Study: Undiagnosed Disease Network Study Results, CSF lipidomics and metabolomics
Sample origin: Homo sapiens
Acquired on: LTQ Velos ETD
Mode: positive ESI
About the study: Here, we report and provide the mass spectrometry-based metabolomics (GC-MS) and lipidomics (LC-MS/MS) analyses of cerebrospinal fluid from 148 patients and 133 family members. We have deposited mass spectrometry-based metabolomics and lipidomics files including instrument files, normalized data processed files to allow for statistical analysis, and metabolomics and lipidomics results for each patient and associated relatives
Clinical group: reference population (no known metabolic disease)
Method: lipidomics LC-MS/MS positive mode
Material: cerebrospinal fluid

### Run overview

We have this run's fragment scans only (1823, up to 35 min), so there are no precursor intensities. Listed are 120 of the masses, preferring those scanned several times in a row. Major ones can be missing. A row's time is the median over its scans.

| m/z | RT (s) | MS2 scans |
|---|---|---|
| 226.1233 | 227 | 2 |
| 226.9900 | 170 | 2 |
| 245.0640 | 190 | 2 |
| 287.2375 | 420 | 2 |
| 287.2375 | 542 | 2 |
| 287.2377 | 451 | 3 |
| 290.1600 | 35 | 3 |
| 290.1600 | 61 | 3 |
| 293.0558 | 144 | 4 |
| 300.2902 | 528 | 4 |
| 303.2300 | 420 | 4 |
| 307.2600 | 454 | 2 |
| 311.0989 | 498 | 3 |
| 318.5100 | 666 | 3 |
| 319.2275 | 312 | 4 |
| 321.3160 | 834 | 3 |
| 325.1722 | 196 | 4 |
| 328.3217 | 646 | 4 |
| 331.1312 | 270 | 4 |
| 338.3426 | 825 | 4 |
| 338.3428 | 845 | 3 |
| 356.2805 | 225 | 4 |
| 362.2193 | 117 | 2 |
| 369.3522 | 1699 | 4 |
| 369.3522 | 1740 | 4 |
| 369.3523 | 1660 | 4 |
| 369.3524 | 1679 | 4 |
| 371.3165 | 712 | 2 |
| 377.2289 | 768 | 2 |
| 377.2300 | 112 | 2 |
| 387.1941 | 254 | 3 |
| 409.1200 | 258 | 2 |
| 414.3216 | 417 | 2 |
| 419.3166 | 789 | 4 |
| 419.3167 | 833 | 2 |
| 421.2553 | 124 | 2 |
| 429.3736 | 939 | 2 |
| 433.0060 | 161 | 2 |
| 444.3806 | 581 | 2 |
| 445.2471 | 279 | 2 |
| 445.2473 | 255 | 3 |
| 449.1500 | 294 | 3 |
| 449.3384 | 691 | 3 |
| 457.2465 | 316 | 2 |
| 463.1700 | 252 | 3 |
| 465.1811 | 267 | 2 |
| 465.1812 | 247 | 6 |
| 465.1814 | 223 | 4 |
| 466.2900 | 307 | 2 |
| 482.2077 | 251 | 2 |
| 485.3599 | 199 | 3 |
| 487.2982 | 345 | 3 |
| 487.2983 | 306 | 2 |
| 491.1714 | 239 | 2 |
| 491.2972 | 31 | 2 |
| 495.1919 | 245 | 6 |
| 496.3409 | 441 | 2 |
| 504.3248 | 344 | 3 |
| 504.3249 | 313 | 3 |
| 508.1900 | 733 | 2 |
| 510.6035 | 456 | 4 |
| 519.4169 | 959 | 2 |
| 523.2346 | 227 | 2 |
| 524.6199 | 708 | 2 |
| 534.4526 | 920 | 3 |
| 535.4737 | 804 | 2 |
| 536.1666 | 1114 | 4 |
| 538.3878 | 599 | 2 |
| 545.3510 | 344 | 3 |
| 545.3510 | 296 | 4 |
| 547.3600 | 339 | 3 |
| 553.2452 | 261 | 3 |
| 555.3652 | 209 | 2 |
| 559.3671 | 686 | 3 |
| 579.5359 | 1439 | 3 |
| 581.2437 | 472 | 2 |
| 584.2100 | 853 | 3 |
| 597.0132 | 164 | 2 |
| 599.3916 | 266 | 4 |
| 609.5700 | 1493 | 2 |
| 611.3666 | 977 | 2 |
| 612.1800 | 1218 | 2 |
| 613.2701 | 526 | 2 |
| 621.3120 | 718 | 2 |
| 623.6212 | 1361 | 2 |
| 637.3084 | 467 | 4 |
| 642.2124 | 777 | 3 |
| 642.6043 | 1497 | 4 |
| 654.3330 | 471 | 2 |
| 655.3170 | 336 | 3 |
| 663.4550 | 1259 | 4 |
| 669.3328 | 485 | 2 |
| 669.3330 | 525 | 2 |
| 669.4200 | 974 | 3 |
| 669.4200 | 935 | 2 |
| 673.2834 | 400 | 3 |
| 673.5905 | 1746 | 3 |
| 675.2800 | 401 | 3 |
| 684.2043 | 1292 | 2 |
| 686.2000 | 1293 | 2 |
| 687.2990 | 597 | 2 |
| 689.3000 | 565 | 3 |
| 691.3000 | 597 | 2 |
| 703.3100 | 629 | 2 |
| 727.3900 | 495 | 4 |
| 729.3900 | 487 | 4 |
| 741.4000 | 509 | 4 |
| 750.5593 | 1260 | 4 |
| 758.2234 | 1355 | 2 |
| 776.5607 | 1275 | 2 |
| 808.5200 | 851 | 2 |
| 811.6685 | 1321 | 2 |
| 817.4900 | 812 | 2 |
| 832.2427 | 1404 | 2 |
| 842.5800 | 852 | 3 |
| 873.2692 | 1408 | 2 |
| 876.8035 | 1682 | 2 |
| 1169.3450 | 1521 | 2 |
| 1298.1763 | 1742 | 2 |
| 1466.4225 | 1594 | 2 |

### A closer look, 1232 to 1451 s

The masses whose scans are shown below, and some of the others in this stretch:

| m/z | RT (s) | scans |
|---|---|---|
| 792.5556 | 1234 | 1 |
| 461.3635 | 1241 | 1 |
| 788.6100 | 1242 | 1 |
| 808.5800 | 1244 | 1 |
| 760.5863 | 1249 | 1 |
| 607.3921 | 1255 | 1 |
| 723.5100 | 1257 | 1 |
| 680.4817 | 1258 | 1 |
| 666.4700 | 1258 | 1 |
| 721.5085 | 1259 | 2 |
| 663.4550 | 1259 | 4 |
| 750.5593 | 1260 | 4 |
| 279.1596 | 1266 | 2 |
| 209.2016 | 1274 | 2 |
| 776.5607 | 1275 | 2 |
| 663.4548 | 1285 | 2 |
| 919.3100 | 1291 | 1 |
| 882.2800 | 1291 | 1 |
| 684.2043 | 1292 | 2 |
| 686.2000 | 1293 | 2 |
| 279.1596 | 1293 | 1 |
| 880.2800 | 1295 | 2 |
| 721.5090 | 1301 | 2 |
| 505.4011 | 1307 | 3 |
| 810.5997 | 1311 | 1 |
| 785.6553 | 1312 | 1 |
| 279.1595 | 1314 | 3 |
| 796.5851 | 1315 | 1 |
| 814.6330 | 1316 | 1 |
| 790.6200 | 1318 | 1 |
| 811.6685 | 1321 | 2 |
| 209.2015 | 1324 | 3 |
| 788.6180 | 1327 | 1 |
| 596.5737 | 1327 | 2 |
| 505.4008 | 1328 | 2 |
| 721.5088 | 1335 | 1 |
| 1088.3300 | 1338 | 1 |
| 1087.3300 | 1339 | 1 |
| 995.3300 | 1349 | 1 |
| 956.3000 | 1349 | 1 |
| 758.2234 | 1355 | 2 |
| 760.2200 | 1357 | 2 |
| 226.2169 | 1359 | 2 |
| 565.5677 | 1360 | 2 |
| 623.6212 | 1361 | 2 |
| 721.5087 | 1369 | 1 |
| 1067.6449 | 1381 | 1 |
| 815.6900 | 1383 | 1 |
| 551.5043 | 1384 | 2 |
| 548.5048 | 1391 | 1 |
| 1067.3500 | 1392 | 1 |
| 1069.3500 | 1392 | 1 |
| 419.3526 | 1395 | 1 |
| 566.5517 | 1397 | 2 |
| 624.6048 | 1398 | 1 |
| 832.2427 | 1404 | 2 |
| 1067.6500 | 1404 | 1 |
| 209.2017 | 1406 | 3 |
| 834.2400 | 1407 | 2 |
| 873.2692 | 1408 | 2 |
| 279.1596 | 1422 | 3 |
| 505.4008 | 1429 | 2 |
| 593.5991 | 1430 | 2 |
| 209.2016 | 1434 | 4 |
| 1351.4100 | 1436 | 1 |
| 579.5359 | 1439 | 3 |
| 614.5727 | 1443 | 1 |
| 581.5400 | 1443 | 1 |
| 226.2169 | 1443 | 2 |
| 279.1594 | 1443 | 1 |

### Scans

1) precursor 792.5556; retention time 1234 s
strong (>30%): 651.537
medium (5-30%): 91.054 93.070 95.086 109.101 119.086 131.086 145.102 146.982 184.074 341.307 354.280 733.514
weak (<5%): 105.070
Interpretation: The ion is C45H79NO8P+. Confidence 0.99. Class: Glycerophospholipids.
Assigned peaks:
- m/z 651.537 C43H71O4+
- m/z 354.280 C24H36NO+
- m/z 184.074 C5H15NO4P+
- m/z 145.102 C11H13+
- m/z 131.086 C10H11+
- m/z 119.086 C9H11+
- m/z 109.101 C8H13+
- m/z 105.070 C8H9+
- m/z 95.086 C7H11+
- m/z 93.070 C7H9+
- m/z 91.054 C7H7+

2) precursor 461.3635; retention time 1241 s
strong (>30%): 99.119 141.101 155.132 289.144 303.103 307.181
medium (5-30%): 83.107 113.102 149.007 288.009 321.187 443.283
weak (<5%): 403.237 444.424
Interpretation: The ion is C29H49O4+. A better scan would help confirm this. Some main peaks are unassigned, so the spectrum may be mixed.

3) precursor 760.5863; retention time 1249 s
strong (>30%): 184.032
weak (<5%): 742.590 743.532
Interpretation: C42H83NO8P+; most likely C42H82NO8P as [M+H]+. No structure assigned. Confidence 0.74. Class: Glycerophospholipids.

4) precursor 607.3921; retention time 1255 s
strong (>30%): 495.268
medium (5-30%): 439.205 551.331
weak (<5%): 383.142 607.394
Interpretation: C38H56O4P+; most likely C38H55O4P as [M+H]+. No structure assigned. Confidence 0.88. Class: Organic phosphoric acids and derivatives.
Assigned peaks:
- m/z 607.394 C38H56O4P+ (precursor)
- m/z 551.331 C34H48O4P+ (loss of C4H8)
- m/z 495.268 C30H40O4P+
Ranked candidates for C38H55O4P [M+H]+:
- 16% CC(C)(C)c1ccc(OP(=O)(Oc2ccc(C(C)(C)C)cc2C(C)(C)C)Oc2ccc(C(C)(C)C)cc2C(C)(C)C)cc1 (in silico)
- 4% (2-tert-butylphenyl) bis(2,4-ditert-butylphenyl) phosphate, CC(C)(C)c1ccc(OP(=O)(Oc2ccccc2C(C)(C)C)Oc2ccc(C(C)(C)C)cc2C(C)(C)C)c(C(C)(C)C)c1
- 80% other

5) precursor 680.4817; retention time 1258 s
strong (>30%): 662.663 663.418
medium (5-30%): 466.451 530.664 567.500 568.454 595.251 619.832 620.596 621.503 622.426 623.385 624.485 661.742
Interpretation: Ion formula probably C42H67NO4P+. Another ion of the same compound would help confirm this.

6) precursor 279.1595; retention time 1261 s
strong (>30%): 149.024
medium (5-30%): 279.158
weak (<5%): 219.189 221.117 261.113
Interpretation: Tentatively Dibutyl phthalate, CCCCOC(=O)c1ccccc1C(=O)OCCCC or a related isomer (C16H22O4, [M+H]+). Confidence 0.51. Class: Benzene and substituted derivatives.
Assigned peaks:
- m/z 279.158 C16H23O4+ (precursor)
- m/z 149.024 C8H5O3+

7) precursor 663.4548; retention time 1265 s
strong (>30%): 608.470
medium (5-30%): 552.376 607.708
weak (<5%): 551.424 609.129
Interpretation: The ion is C42H64O4P+. A better scan would help confirm this. Some main peaks are unassigned, so the spectrum may be mixed.

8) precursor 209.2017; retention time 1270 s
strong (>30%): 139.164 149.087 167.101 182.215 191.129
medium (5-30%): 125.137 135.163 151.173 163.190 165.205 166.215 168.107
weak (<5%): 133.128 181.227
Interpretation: The ion is C13H25N2+. A better scan would help confirm this.

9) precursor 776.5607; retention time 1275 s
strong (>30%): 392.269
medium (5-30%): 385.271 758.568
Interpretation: Ion formula probably C45H79NO7P+. Confidence 0.89. Class: Glycerophospholipids.
Assigned peaks:
- m/z 385.271 C18H42O6P+

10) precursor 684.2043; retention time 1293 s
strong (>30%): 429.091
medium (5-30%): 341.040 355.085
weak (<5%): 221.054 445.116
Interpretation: Likely siloxane background ion. A better scan would help confirm this. Confidence 0.93.

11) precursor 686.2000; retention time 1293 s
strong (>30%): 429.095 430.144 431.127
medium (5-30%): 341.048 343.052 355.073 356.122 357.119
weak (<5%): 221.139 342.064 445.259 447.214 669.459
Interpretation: Likely siloxane background ion. A better scan would help confirm this. Confidence 0.87.

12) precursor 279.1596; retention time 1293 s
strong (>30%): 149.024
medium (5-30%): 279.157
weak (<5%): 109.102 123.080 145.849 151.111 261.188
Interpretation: Tentatively Dibutyl phthalate, CCCCOC(=O)c1ccccc1C(=O)OCCCC or a related isomer (C16H22O4, [M+H]+). Confidence 0.51. Class: Benzene and substituted derivatives.
Assigned peaks:
- m/z 279.157 C16H23O4+ (precursor)
- m/z 149.024 C8H5O3+

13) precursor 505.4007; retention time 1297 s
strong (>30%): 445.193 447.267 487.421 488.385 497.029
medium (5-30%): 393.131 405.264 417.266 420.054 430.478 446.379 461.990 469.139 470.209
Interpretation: Ion formula probably C30H53N2O4+. A better scan would help confirm this. Some main peaks are unassigned, so the spectrum may be mixed.

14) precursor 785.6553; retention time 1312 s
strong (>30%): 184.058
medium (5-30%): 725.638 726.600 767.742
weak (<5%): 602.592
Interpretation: Ion formula probably C45H90N2O6P+. Some main peaks are unassigned, so the spectrum may be mixed.

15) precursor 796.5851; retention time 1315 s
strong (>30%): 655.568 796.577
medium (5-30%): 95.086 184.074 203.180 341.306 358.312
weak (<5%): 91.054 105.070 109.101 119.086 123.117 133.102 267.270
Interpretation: Level 4: C45H83NO8P+.
Assigned peaks:
- m/z 796.577 C45H83NO8P+ (precursor)
- m/z 655.568 C43H75O4+
- m/z 341.306 C21H41O3+
- m/z 203.180 C15H23+
- m/z 184.074 C5H15NO4P+
- m/z 133.102 C10H13+
- m/z 119.086 C9H11+
- m/z 109.101 C8H13+
- m/z 105.070 C8H9+
- m/z 95.086 C7H11+

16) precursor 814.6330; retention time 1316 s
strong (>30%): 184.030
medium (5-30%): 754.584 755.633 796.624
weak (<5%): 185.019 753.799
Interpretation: Ion formula probably C46H89NO8P+. Confidence 0.81. Class: Glycerophospholipids.
Assigned peaks:
- m/z 796.624 C46H87NO7P+ (loss of H2O)
- m/z 755.633 C45H88O6P+ (loss of CHNO2)

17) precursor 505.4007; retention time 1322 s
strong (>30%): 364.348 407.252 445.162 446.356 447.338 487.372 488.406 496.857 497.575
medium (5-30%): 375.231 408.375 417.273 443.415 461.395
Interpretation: Ion formula probably C30H53N2O4+. A better scan would help confirm this.

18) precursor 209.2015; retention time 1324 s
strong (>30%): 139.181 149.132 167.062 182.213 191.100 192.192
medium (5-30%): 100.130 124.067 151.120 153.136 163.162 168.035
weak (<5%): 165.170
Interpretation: The ion is C13H25N2+. A better scan would help confirm this.

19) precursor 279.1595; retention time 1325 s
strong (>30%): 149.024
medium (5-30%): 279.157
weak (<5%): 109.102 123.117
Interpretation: Tentatively Dibutyl phthalate, CCCCOC(=O)c1ccccc1C(=O)OCCCC or a related isomer (C16H22O4, [M+H]+). Confidence 0.52. Class: Benzene and substituted derivatives.
Assigned peaks:
- m/z 279.157 C16H23O4+ (precursor)
- m/z 149.024 C8H5O3+

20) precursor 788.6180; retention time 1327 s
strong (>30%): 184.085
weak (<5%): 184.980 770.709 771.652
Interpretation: Ion formula probably C44H87NO8P+.

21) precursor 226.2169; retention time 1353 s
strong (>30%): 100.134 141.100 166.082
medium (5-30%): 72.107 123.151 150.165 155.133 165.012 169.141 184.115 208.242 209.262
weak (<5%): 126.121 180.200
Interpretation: Ion formula probably C14H28NO+. A better scan would help confirm this.

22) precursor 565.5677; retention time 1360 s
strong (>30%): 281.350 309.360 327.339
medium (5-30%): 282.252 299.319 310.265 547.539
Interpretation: The ion is C36H73N2O2+. A better scan would help confirm this. Some main peaks are unassigned, so the spectrum may be mixed.

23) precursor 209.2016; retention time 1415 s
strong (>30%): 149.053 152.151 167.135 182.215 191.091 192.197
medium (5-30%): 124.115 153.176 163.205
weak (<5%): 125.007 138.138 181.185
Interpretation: The ion is C13H25N2+. A better scan would help confirm this.

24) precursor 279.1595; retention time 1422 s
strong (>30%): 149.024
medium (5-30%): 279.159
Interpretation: C16H23O4+; most likely C16H22O4 as [M+H]+. No structure assigned. Confidence 0.85. Class: Benzene and substituted derivatives.
Assigned peaks:
- m/z 279.159 C16H23O4+ (precursor)
- m/z 149.024 C8H5O3+
Ranked candidates for C16H22O4 [M+H]+:
- 34% Dibutyl phthalate, CCCCOC(=O)c1ccccc1C(=O)OCCCC
- 5% Octyl hydrogen phthalate, CCCCCCCCOC(=O)c1ccccc1C(=O)O
- 5% Diisobutyl phthalate, CC(C)COC(=O)c1ccccc1C(=O)OCC(C)C
- 56% other

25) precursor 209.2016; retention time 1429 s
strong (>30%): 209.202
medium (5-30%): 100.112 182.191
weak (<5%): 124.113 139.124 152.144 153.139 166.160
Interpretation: C13H25N2+; most likely C13H24N2 as [M+H]+. No structure assigned. Confidence 0.82.
Assigned peaks:
- m/z 209.202 C13H25N2+ (precursor)
- m/z 182.191 C12H24N+ (loss of HCN)
- m/z 166.160 C11H20N+ (loss of C2H5N)
- m/z 153.139 C9H17N2+ (loss of C4H8)
- m/z 152.144 C10H18N+ (loss of C3H7N)
- m/z 139.124 C8H15N2+ (loss of C5H10)
- m/z 124.113 C8H14N+ (loss of C5H11N)
- m/z 100.112 C6H14N+

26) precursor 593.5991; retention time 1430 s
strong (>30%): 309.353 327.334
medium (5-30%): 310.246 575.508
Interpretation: Ion formula probably C38H77N2O2+. A better scan would help confirm this.

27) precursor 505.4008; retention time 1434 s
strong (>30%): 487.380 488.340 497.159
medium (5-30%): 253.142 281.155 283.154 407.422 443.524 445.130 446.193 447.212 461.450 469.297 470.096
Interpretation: Ion formula probably C30H53N2O4+. A better scan would help confirm this. Some main peaks are unassigned, so the spectrum may be mixed.

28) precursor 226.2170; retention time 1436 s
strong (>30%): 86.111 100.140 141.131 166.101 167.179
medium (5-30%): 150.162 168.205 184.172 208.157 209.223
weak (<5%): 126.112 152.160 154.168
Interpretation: The ion is C14H28NO+. A better scan would help confirm this.

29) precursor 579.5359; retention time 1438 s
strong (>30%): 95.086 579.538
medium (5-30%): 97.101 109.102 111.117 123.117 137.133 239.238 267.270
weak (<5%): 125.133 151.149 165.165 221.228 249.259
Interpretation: Ion formula probably C37H71O4+.
Assigned peaks:
- m/z 579.538 C37H71O4+ (precursor)
- m/z 239.238 C16H31O+
- m/z 165.165 C12H21+
- m/z 151.149 C11H19+
- m/z 137.133 C10H17+
- m/z 125.133 C9H17+
- m/z 123.117 C9H15+
- m/z 111.117 C8H15+
- m/z 109.102 C8H13+
- m/z 97.101 C7H13+
- m/z 95.086 C7H11+

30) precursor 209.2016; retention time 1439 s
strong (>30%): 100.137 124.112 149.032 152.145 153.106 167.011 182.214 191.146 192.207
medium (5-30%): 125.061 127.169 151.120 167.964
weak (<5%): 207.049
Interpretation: The ion is C13H25N2+. A better scan would help confirm this.

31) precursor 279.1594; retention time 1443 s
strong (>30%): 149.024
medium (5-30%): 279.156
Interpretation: C16H23O4+; most likely C16H22O4 as [M+H]+. No structure assigned. Confidence 0.84. Class: Benzene and substituted derivatives.
Assigned peaks:
- m/z 279.156 C16H23O4+ (precursor)
- m/z 149.024 C8H5O3+
Ranked candidates for C16H22O4 [M+H]+:
- 34% Dibutyl phthalate, CCCCOC(=O)c1ccccc1C(=O)OCCCC
- 6% Octyl hydrogen phthalate, CCCCCCCCOC(=O)c1ccccc1C(=O)O
- 6% Diisobutyl phthalate, CC(C)COC(=O)c1ccccc1C(=O)OCC(C)C
- 54% other

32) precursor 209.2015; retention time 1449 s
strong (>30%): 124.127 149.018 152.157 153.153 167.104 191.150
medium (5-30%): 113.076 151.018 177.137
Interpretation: The ion is C13H25N2+. A better scan would help confirm this.

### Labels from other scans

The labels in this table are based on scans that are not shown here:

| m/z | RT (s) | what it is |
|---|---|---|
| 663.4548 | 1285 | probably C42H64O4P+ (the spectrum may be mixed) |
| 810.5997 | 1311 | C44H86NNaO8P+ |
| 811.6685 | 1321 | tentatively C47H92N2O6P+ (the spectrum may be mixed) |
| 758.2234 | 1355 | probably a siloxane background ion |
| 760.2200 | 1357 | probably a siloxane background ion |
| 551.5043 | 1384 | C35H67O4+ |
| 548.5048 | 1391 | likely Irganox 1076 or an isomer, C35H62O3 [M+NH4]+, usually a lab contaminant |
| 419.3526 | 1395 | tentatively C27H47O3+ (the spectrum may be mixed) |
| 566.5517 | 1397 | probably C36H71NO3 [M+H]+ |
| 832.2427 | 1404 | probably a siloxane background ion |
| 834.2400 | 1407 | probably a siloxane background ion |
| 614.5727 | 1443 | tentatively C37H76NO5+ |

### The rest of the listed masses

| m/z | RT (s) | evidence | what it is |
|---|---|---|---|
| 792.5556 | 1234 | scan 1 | C45H79NO8P+ |
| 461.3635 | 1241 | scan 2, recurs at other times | probably C29H49O4+ (the spectrum may be mixed) (perhaps background, or a peak's tail) |
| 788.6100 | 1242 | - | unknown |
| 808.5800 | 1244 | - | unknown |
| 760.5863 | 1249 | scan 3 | probably C42H82NO8P [M+H]+ |
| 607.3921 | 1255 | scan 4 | probably C38H55O4P [M+H]+ |
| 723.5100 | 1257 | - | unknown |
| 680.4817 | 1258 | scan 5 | tentatively C42H67NO4P+ |
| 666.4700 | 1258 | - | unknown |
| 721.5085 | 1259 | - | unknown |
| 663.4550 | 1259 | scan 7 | probably C42H64O4P+ (the spectrum may be mixed) |
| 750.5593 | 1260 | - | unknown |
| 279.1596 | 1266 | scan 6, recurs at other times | tentatively Dibutyl phthalate or an isomer, C16H22O4 [M+H]+, usually a lab contaminant (perhaps background, or a peak's tail) |
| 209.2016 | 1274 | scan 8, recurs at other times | probably C13H25N2+ (perhaps background, or a peak's tail) |
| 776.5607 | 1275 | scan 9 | tentatively C45H79NO7P+ |
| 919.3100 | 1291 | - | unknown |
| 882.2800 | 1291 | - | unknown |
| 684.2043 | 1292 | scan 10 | probably a siloxane background ion |
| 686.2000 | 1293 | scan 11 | probably a siloxane background ion |
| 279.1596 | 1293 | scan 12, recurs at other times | tentatively Dibutyl phthalate or an isomer, C16H22O4 [M+H]+, usually a lab contaminant (perhaps background, or a peak's tail) |
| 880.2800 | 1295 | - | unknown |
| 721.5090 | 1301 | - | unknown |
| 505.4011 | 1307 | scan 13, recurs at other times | tentatively C30H53N2O4+ (the spectrum may be mixed) (perhaps background, or a peak's tail) |
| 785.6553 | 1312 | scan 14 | tentatively C45H90N2O6P+ (the spectrum may be mixed) |
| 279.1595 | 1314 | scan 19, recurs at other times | tentatively Dibutyl phthalate or an isomer, C16H22O4 [M+H]+, usually a lab contaminant (perhaps background, or a peak's tail) |
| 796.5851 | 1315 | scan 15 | C45H83NO8P+ |
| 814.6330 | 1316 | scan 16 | tentatively C46H89NO8P+ |
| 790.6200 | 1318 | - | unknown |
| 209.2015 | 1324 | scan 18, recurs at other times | probably C13H25N2+ (perhaps background, or a peak's tail) |
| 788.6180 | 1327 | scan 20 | tentatively C44H87NO8P+ |
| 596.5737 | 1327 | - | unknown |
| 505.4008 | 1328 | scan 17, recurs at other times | tentatively C30H53N2O4+ (perhaps background, or a peak's tail) |
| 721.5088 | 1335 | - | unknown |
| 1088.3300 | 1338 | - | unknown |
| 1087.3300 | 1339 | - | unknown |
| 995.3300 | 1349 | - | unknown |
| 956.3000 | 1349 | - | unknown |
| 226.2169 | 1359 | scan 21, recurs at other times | tentatively C14H28NO+ (perhaps background, or a peak's tail) |
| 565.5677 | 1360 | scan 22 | probably C36H73N2O2+ (the spectrum may be mixed) |
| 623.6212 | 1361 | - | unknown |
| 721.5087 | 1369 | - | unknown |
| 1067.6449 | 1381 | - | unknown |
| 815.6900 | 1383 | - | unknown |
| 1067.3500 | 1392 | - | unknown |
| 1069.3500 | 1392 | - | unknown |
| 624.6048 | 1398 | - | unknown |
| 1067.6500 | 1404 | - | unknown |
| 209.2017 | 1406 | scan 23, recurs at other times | probably C13H25N2+ (perhaps background, or a peak's tail) |
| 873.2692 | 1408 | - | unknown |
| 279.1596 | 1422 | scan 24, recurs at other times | probably C16H22O4 [M+H]+ (perhaps background, or a peak's tail) |
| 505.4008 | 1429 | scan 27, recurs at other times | tentatively C30H53N2O4+ (the spectrum may be mixed) (perhaps background, or a peak's tail) |
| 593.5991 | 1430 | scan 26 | tentatively C38H77N2O2+ |
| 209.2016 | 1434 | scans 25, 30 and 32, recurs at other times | probably C13H24N2 [M+H]+ (perhaps background, or a peak's tail) |
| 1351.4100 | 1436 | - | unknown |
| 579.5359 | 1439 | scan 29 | tentatively C37H71O4+ |
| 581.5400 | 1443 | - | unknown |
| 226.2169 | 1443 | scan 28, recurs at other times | probably C14H28NO+ (perhaps background, or a peak's tail) |
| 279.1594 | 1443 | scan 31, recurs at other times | probably C16H22O4 [M+H]+ (perhaps background, or a peak's tail) |